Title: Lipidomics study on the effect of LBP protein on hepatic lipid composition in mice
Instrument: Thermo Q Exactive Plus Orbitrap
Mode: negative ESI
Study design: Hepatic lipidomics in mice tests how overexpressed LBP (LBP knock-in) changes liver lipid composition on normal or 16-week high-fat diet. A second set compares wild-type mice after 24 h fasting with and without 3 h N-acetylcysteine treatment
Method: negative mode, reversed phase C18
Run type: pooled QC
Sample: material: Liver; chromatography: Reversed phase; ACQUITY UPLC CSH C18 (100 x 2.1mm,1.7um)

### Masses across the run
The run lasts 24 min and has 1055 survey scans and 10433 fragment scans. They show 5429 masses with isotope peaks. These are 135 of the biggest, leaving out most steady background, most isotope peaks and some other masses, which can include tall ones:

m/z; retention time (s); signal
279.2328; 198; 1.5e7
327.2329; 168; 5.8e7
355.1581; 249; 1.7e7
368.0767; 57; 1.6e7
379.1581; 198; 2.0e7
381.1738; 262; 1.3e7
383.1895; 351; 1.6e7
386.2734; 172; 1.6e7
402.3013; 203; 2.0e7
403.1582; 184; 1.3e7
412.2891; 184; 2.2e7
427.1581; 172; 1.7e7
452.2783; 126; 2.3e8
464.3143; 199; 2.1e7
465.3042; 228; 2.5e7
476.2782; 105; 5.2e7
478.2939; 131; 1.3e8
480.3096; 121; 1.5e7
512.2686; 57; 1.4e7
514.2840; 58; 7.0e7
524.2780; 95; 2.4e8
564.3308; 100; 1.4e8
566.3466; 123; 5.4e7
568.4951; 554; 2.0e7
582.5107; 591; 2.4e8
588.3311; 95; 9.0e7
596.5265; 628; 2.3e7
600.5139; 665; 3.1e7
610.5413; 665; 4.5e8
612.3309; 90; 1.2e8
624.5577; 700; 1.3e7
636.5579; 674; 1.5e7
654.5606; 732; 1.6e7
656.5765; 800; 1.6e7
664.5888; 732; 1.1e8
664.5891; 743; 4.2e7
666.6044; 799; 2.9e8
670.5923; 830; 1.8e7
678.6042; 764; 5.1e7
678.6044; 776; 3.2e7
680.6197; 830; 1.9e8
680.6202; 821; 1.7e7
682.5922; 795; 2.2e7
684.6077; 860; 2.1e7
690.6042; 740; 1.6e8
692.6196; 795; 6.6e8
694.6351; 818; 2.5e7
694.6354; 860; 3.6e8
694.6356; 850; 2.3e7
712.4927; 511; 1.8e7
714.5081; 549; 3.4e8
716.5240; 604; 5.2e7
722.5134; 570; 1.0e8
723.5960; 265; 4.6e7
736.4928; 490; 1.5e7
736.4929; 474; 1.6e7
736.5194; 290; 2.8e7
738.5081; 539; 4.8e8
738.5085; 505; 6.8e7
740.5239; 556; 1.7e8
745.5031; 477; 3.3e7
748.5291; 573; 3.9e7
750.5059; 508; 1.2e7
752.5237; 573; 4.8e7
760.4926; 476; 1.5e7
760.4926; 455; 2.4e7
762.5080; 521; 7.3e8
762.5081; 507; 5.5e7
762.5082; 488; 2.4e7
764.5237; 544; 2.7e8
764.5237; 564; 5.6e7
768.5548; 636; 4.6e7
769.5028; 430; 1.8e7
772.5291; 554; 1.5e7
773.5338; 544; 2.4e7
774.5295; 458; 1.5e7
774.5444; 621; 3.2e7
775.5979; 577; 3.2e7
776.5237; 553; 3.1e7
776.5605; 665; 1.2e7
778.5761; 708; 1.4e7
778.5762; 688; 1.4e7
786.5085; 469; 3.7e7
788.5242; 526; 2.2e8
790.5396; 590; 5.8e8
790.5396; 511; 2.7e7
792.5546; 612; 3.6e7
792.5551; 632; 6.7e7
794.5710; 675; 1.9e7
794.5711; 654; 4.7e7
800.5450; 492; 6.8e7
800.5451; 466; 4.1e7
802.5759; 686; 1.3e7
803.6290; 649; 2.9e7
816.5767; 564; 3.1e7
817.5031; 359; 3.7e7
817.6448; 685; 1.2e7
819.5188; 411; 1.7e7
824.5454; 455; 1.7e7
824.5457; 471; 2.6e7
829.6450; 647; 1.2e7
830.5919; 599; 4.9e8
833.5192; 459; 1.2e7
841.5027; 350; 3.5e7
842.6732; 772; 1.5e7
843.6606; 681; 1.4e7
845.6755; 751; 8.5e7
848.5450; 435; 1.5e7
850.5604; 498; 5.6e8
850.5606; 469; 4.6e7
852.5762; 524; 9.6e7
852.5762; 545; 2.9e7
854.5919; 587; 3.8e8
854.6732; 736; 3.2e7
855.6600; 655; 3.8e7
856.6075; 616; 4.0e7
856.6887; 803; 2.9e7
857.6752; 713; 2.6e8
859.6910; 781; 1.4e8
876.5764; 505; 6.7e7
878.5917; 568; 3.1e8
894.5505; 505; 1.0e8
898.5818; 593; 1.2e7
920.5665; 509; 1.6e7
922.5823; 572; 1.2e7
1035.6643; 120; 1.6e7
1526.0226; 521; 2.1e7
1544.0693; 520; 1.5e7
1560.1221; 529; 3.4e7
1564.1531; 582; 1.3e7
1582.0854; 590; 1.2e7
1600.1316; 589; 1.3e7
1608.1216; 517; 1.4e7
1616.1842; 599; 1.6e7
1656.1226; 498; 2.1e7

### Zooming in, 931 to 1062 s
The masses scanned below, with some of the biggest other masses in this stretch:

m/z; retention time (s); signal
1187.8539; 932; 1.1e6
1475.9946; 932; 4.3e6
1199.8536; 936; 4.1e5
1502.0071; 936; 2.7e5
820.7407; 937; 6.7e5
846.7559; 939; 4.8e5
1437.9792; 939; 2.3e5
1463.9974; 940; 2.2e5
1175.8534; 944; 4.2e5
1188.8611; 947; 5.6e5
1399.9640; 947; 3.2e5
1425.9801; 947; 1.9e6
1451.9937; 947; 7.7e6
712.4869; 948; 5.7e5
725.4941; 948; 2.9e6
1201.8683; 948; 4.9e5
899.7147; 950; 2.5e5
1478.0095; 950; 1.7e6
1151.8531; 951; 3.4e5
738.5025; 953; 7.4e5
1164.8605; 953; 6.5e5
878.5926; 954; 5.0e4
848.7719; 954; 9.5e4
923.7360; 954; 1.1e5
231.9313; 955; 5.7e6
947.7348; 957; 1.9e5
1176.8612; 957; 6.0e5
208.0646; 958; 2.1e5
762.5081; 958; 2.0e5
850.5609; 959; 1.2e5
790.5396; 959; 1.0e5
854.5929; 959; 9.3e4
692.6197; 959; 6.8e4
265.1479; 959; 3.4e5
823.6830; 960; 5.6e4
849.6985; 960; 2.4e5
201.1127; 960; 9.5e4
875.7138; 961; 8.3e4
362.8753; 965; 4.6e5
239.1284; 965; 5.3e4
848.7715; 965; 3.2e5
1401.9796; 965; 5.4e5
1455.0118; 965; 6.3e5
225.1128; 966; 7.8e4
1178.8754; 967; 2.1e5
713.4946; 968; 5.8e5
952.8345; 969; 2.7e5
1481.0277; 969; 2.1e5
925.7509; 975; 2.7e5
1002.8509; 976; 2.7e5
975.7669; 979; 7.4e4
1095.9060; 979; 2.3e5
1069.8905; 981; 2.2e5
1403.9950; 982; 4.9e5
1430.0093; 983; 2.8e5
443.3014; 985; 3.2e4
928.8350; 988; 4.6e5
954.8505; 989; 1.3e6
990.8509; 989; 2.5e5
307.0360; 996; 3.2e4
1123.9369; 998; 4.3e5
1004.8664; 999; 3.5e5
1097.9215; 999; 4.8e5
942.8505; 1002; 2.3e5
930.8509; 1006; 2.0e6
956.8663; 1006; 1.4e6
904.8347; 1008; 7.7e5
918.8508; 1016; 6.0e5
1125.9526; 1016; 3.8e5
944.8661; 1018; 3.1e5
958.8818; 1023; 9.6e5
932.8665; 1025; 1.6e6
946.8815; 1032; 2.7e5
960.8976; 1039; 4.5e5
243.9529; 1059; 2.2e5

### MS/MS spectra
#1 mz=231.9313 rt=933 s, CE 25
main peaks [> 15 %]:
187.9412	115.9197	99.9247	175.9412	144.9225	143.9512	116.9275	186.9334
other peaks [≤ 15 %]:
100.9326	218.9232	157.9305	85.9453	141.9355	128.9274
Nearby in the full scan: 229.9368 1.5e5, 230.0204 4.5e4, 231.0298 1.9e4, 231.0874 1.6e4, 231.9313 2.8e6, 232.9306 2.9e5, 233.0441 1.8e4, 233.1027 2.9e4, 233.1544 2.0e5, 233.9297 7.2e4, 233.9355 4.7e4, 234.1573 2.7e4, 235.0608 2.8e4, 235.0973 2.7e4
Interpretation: Reads as inorganic or metal-containing ion. (p = 0.80)

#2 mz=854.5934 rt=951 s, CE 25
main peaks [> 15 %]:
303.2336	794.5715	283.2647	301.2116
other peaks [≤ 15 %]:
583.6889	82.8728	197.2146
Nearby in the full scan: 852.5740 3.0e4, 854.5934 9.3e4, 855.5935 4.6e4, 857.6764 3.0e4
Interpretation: Level 3: PC 18:0_20:4 | C46H84NO8P | [M+HCOO]-.
Peak formulas, by exact mass:
- 794.5715 = C45H81NO8P- loss of C2H4O2
- 303.2336 = C20H31O2-
- 283.2647 = C18H35O2-

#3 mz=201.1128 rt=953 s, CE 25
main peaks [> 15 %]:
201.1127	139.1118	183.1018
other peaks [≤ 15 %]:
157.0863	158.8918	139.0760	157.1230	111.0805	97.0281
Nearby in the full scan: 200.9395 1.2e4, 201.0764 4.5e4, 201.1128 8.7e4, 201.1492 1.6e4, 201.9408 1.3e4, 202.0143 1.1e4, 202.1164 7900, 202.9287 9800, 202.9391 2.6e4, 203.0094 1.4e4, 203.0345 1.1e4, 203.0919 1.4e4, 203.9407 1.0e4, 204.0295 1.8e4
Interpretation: Tentatively Sebacic acid, O=C(O)CCCCCCCCC(=O)O or a related isomer (C10H18O4, [M-H]-). (p = 0.67).
Structure candidates for C10H18O4 [M-H]-, most likely first:
- Sebacic acid, O=C(O)CCCCCCCCC(=O)O (0.33)
- other (0.67)
Peak formulas, by exact mass:
- 201.1127 = C10H17O4- (precursor)
- 183.1018 = C10H15O3- loss of H2O
- 157.1230 = C9H17O2- loss of CO2
- 157.0863 = C8H13O3- loss of C2H4O
- 139.1118 = C9H15O- loss of CH2O3
- 139.0760 = C8H11O2- loss of C2H6O2
- 111.0805 = C7H11O- loss of C3H6O3

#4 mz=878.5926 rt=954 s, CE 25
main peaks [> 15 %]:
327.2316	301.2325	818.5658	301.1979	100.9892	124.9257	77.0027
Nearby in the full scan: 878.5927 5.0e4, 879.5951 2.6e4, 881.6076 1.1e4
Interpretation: Best ion formula, uncertain: C49H85NO10P-.

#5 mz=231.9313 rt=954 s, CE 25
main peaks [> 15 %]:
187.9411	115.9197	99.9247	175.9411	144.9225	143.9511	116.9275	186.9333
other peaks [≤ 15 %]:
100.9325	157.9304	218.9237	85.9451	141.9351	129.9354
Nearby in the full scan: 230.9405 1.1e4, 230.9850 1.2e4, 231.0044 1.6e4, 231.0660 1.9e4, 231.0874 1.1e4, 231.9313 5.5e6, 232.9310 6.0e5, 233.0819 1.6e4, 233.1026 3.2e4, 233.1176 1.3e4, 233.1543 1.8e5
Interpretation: Reads as inorganic or metal-containing ion. (p = 0.80)

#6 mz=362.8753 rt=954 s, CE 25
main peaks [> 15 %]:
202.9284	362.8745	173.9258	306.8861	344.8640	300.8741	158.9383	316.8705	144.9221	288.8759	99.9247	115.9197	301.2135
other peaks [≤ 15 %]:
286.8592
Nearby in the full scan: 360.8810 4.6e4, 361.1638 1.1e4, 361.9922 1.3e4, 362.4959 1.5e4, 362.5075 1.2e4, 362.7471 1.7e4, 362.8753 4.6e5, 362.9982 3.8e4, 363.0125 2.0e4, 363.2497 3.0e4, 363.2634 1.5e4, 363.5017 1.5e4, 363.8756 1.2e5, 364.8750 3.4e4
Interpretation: Reads as inorganic or metal-containing ion. (p = 0.80)

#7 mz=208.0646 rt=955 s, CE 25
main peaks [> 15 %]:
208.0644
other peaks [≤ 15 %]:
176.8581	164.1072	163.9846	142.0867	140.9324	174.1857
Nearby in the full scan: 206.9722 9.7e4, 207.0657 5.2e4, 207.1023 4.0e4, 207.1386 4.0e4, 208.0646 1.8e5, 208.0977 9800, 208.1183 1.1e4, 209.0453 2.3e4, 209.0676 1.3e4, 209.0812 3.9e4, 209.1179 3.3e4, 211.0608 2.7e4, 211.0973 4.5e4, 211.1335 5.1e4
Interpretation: Best ion formula, uncertain: C7H14NO4S-. This scan alone may not settle the call.

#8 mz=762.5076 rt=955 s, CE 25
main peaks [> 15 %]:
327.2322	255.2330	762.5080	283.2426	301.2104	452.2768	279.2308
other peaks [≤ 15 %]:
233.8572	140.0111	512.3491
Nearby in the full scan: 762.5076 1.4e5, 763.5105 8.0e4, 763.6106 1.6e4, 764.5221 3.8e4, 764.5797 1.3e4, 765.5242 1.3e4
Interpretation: Level 3: PE 16:0_22:6 | C43H74NO8P | [M-H]-. Double-bond positions are not determined.
Peak formulas, by exact mass:
- 762.5080 = C43H73NO8P- (precursor)
- 512.3491 = C28H51NO5P-
- 452.2768 = C21H43NO7P-
- 327.2322 = C22H31O2-
- 283.2426 = C21H31-
- 255.2330 = C16H31O2-
- 140.0111 = C2H7NO4P-

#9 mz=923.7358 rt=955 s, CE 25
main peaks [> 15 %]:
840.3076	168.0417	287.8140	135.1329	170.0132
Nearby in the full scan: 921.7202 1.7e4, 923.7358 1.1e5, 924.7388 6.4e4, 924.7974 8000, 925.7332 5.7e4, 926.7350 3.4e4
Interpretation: Best ion formula, uncertain: C58H99O8-. Some main peaks are unassigned, so the spectrum may be mixed.

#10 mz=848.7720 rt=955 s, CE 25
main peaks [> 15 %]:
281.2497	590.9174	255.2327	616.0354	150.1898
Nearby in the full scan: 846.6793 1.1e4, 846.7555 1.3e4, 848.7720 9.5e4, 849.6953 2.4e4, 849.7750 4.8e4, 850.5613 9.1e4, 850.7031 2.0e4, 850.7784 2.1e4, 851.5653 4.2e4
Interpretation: Best ion formula, uncertain: C53H102NO6-.

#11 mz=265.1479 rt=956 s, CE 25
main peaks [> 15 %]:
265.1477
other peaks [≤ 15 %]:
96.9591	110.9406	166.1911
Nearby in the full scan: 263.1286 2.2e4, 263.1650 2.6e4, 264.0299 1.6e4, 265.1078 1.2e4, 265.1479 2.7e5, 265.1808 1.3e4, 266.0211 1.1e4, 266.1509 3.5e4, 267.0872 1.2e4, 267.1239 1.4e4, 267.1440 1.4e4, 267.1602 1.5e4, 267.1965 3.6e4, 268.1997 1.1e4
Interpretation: Best ion formula, uncertain: C12H25O4S-. (p = 0.51).
Peak formulas, by exact mass:
- 265.1477 = C12H25O4S- (precursor)
- 96.9591 = HO4S- loss of C12H24

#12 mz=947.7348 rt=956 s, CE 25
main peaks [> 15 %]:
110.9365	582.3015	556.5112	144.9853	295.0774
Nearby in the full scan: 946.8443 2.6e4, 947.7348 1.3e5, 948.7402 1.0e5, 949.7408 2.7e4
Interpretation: Best ion formula, uncertain: C60H99O8-. Some main peaks are unassigned, so the spectrum may be mixed.

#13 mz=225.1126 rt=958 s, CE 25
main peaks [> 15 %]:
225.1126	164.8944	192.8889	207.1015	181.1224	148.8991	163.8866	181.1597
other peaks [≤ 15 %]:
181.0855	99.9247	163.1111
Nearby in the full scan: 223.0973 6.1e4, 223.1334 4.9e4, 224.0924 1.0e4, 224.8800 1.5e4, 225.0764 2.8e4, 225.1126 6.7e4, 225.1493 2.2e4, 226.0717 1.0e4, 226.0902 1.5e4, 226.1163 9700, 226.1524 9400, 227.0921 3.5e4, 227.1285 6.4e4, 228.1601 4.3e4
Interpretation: Neutral losses: H2O to 207.1015, CO2 to 181.1224. No confident formula. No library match.

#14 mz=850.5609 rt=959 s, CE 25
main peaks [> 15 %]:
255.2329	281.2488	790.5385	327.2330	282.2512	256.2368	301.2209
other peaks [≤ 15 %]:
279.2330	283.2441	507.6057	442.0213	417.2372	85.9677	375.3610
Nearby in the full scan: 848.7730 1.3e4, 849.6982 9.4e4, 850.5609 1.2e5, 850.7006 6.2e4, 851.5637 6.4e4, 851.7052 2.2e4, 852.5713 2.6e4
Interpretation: PC 16:0_22:6, C46H80NO8P, [M+HCOO]-; phosphatidylcholine by its class-specific fragments. Double-bond positions are not determined.
Peak formulas, by exact mass:
- 790.5385 = C45H77NO8P- loss of C2H4O2
- 327.2330 = C22H31O2-
- 281.2488 = C18H33O2-
- 279.2330 = C18H31O2-
- 255.2329 = C16H31O2-

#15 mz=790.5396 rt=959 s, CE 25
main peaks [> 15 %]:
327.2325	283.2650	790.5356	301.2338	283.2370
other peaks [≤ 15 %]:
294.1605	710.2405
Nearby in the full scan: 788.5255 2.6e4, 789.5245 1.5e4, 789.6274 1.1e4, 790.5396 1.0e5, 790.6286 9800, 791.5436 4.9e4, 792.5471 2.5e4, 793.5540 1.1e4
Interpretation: Ion C45H77NO8P-, likely [M-H]- of C45H78NO8P; structure open. (p = 0.94). Likely class: Glycerophospholipids.
Peak formulas, by exact mass:
- 790.5356 = C45H77NO8P- (precursor)
- 327.2325 = C22H31O2-
- 283.2650 = C18H35O2-

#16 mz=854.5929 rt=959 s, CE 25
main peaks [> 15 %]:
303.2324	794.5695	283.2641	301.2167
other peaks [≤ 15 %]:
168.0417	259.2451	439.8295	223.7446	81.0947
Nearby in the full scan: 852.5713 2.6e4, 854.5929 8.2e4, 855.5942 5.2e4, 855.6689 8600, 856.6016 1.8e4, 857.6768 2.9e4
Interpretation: The fragments point to phosphatidylcholine: PC 18:0_20:4, C46H84NO8P, [M+HCOO]-. Chain lengths come from the fragments; sn-positions and double-bond positions are open.
Peak formulas, by exact mass:
- 794.5695 = C45H81NO8P- loss of C2H4O2
- 303.2324 = C20H31O2-
- 301.2167 = C20H29O2-
- 283.2641 = C18H35O2-
- 168.0417 = C8H8O4-•

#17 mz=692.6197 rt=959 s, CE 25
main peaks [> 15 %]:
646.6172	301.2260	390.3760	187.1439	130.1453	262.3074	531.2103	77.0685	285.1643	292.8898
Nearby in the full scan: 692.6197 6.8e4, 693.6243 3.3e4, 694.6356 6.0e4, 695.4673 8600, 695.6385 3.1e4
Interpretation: Best ion formula, uncertain: C43H82NO5-.

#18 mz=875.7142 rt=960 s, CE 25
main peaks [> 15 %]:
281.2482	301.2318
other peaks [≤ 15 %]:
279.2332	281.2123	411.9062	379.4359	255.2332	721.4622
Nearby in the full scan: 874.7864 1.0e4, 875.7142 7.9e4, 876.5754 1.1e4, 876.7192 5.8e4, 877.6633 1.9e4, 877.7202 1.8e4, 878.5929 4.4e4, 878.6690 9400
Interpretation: The ion is C57H95O6-. (p = 0.97). Likely class: Glycerolipids.
Peak formulas, by exact mass:
- 281.2482 = C18H33O2-
- 281.2123 = C17H29O3-
- 279.2332 = C18H31O2-

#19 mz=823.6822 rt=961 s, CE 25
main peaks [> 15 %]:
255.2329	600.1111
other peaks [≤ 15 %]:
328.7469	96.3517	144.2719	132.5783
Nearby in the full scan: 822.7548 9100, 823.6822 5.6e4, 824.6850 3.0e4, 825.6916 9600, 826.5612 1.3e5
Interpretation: Best ion formula, uncertain: C53H91O6-.
Peak formulas, by exact mass:
- 255.2329 = C16H31O2-

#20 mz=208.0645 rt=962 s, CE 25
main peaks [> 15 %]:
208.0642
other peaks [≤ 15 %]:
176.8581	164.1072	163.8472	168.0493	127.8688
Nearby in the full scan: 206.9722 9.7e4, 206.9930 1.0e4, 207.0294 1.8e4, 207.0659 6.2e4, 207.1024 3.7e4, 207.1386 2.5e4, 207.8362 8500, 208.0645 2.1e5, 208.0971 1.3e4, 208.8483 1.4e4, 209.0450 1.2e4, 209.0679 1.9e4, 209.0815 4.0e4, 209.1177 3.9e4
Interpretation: Best ion formula, uncertain: C7H14NO4S-. This scan alone may not settle the call.

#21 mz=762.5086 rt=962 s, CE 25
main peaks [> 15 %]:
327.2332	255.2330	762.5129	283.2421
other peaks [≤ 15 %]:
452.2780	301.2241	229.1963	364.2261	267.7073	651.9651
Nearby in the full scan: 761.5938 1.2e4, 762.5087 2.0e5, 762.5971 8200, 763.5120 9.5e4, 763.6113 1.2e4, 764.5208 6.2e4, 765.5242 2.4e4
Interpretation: [M-H]- of PE 16:0_22:6, C43H74NO8P; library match, given at the level the spectrum supports. (phosphatidylethanolamine).
Peak formulas, by exact mass:
- 762.5129 = C43H73NO8P- (precursor)
- 452.2780 = C21H43NO7P-
- 327.2332 = C22H31O2-
- 283.2421 = C21H31-
- 255.2330 = C16H31O2-
- 229.1963 = C17H25-

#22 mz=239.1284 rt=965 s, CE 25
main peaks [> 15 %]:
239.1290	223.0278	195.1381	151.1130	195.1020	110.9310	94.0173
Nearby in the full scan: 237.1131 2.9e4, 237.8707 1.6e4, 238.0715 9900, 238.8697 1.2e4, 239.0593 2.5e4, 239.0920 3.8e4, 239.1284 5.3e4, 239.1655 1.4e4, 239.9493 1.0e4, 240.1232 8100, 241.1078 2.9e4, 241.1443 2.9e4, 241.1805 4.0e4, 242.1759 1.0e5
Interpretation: Neutral losses: CO2 to 195.1381. No confident formula. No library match. The spectrum may be mixed.

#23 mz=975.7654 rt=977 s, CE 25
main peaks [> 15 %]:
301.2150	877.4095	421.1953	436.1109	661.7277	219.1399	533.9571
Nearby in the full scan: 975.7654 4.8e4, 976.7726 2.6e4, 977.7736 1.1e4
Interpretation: Best ion formula, uncertain: C62H103O8-.

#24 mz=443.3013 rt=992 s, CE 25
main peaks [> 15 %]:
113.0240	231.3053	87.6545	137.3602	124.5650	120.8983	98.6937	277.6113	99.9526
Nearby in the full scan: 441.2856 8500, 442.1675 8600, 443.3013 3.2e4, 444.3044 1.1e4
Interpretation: Best ion formula, uncertain: C24H43O7-. Some main peaks are unassigned, so the spectrum may be mixed.

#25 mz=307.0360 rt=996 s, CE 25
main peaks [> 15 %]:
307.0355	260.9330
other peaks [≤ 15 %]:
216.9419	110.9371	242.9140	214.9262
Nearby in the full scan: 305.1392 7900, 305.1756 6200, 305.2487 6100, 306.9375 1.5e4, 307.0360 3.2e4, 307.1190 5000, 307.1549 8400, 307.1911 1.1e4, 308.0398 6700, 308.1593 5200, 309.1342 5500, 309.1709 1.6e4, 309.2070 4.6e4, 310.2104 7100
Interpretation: Reads as inorganic or metal-containing ion. (p = 0.65) The spectrum may be mixed.

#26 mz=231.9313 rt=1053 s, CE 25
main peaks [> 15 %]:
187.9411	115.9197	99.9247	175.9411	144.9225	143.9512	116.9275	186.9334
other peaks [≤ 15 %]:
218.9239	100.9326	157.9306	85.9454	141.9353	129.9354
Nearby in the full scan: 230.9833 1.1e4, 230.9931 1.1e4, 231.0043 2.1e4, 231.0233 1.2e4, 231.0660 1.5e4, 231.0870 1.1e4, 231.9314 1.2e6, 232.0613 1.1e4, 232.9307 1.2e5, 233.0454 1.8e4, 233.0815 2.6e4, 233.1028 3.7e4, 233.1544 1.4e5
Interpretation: Reads as inorganic or metal-containing ion. (p = 0.80)

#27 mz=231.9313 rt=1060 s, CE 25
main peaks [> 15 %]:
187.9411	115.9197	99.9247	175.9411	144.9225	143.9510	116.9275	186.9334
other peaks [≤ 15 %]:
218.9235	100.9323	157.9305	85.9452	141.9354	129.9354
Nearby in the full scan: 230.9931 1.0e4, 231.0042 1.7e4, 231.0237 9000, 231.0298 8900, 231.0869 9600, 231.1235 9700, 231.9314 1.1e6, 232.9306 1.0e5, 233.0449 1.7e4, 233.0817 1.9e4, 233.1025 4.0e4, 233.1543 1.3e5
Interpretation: Reads as inorganic or metal-containing ion. (p = 0.80)

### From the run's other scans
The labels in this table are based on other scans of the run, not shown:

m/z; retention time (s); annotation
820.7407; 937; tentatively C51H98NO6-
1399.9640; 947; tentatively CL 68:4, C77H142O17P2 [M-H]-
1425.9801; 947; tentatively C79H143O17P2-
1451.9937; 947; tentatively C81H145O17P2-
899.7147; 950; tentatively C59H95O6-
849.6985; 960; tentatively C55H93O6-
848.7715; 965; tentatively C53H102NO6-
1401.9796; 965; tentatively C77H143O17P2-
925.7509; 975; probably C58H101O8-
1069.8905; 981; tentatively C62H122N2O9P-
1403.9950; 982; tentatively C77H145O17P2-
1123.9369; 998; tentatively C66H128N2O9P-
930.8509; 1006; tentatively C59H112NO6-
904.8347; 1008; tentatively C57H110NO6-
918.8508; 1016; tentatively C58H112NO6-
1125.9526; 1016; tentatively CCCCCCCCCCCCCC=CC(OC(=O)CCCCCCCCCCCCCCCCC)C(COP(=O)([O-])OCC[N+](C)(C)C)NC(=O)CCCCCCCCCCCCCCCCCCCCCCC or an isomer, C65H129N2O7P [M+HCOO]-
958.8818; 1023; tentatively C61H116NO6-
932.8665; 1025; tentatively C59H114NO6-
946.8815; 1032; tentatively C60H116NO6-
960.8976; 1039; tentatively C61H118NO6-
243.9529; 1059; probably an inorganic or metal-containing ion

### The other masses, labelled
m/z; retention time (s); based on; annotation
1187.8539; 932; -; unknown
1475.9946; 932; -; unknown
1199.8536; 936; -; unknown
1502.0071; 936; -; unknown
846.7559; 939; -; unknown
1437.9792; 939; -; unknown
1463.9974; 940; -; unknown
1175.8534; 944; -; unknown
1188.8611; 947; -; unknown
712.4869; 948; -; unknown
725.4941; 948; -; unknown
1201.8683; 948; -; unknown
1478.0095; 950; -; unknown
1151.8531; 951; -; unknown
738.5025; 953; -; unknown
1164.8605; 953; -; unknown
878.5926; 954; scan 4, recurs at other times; tentatively C49H85NO10P- (perhaps background, or a peak's tail)
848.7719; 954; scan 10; tentatively C53H102NO6-
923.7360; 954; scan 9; tentatively C58H99O8- (the spectrum may be mixed)
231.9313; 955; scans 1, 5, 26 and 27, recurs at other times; probably an inorganic or metal-containing ion (perhaps background, or a peak's tail)
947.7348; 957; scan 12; tentatively C60H99O8- (the spectrum may be mixed)
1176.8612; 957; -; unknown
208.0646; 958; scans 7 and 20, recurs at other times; tentatively C7H14NO4S- (perhaps background, or a peak's tail)
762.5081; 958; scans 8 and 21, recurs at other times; PE 16:0_22:6, C43H74NO8P [M-H]- (perhaps background, or a peak's tail)
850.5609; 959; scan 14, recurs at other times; PC 16:0_22:6, C46H80NO8P [M+HCOO]- (perhaps background, or a peak's tail)
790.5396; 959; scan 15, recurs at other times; probably C45H78NO8P [M-H]- (perhaps background, or a peak's tail)
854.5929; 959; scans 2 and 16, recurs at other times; PC 18:0_20:4, C46H84NO8P [M+HCOO]- (perhaps background, or a peak's tail)
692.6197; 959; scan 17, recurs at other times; tentatively C43H82NO5- (perhaps background, or a peak's tail)
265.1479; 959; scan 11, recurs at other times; tentatively C12H25O4S- (perhaps background, or a peak's tail)
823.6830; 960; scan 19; tentatively C53H91O6-
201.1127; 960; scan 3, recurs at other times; tentatively Sebacic acid or an isomer, C10H18O4 [M-H]- (perhaps background, or a peak's tail)
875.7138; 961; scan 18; C57H95O6-
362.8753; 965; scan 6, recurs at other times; probably an inorganic or metal-containing ion (perhaps background, or a peak's tail)
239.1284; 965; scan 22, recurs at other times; unknown (perhaps background, or a peak's tail)
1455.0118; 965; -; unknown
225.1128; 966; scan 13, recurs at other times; unknown (perhaps background, or a peak's tail)
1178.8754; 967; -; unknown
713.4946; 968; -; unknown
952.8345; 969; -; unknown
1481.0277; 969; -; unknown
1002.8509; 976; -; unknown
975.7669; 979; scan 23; tentatively C62H103O8-
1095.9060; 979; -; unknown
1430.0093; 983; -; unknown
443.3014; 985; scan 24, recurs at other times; tentatively C24H43O7- (the spectrum may be mixed) (perhaps background, or a peak's tail)
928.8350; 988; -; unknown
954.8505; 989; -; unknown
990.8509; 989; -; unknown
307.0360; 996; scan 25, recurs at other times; probably an inorganic or metal-containing ion (perhaps background, or a peak's tail)
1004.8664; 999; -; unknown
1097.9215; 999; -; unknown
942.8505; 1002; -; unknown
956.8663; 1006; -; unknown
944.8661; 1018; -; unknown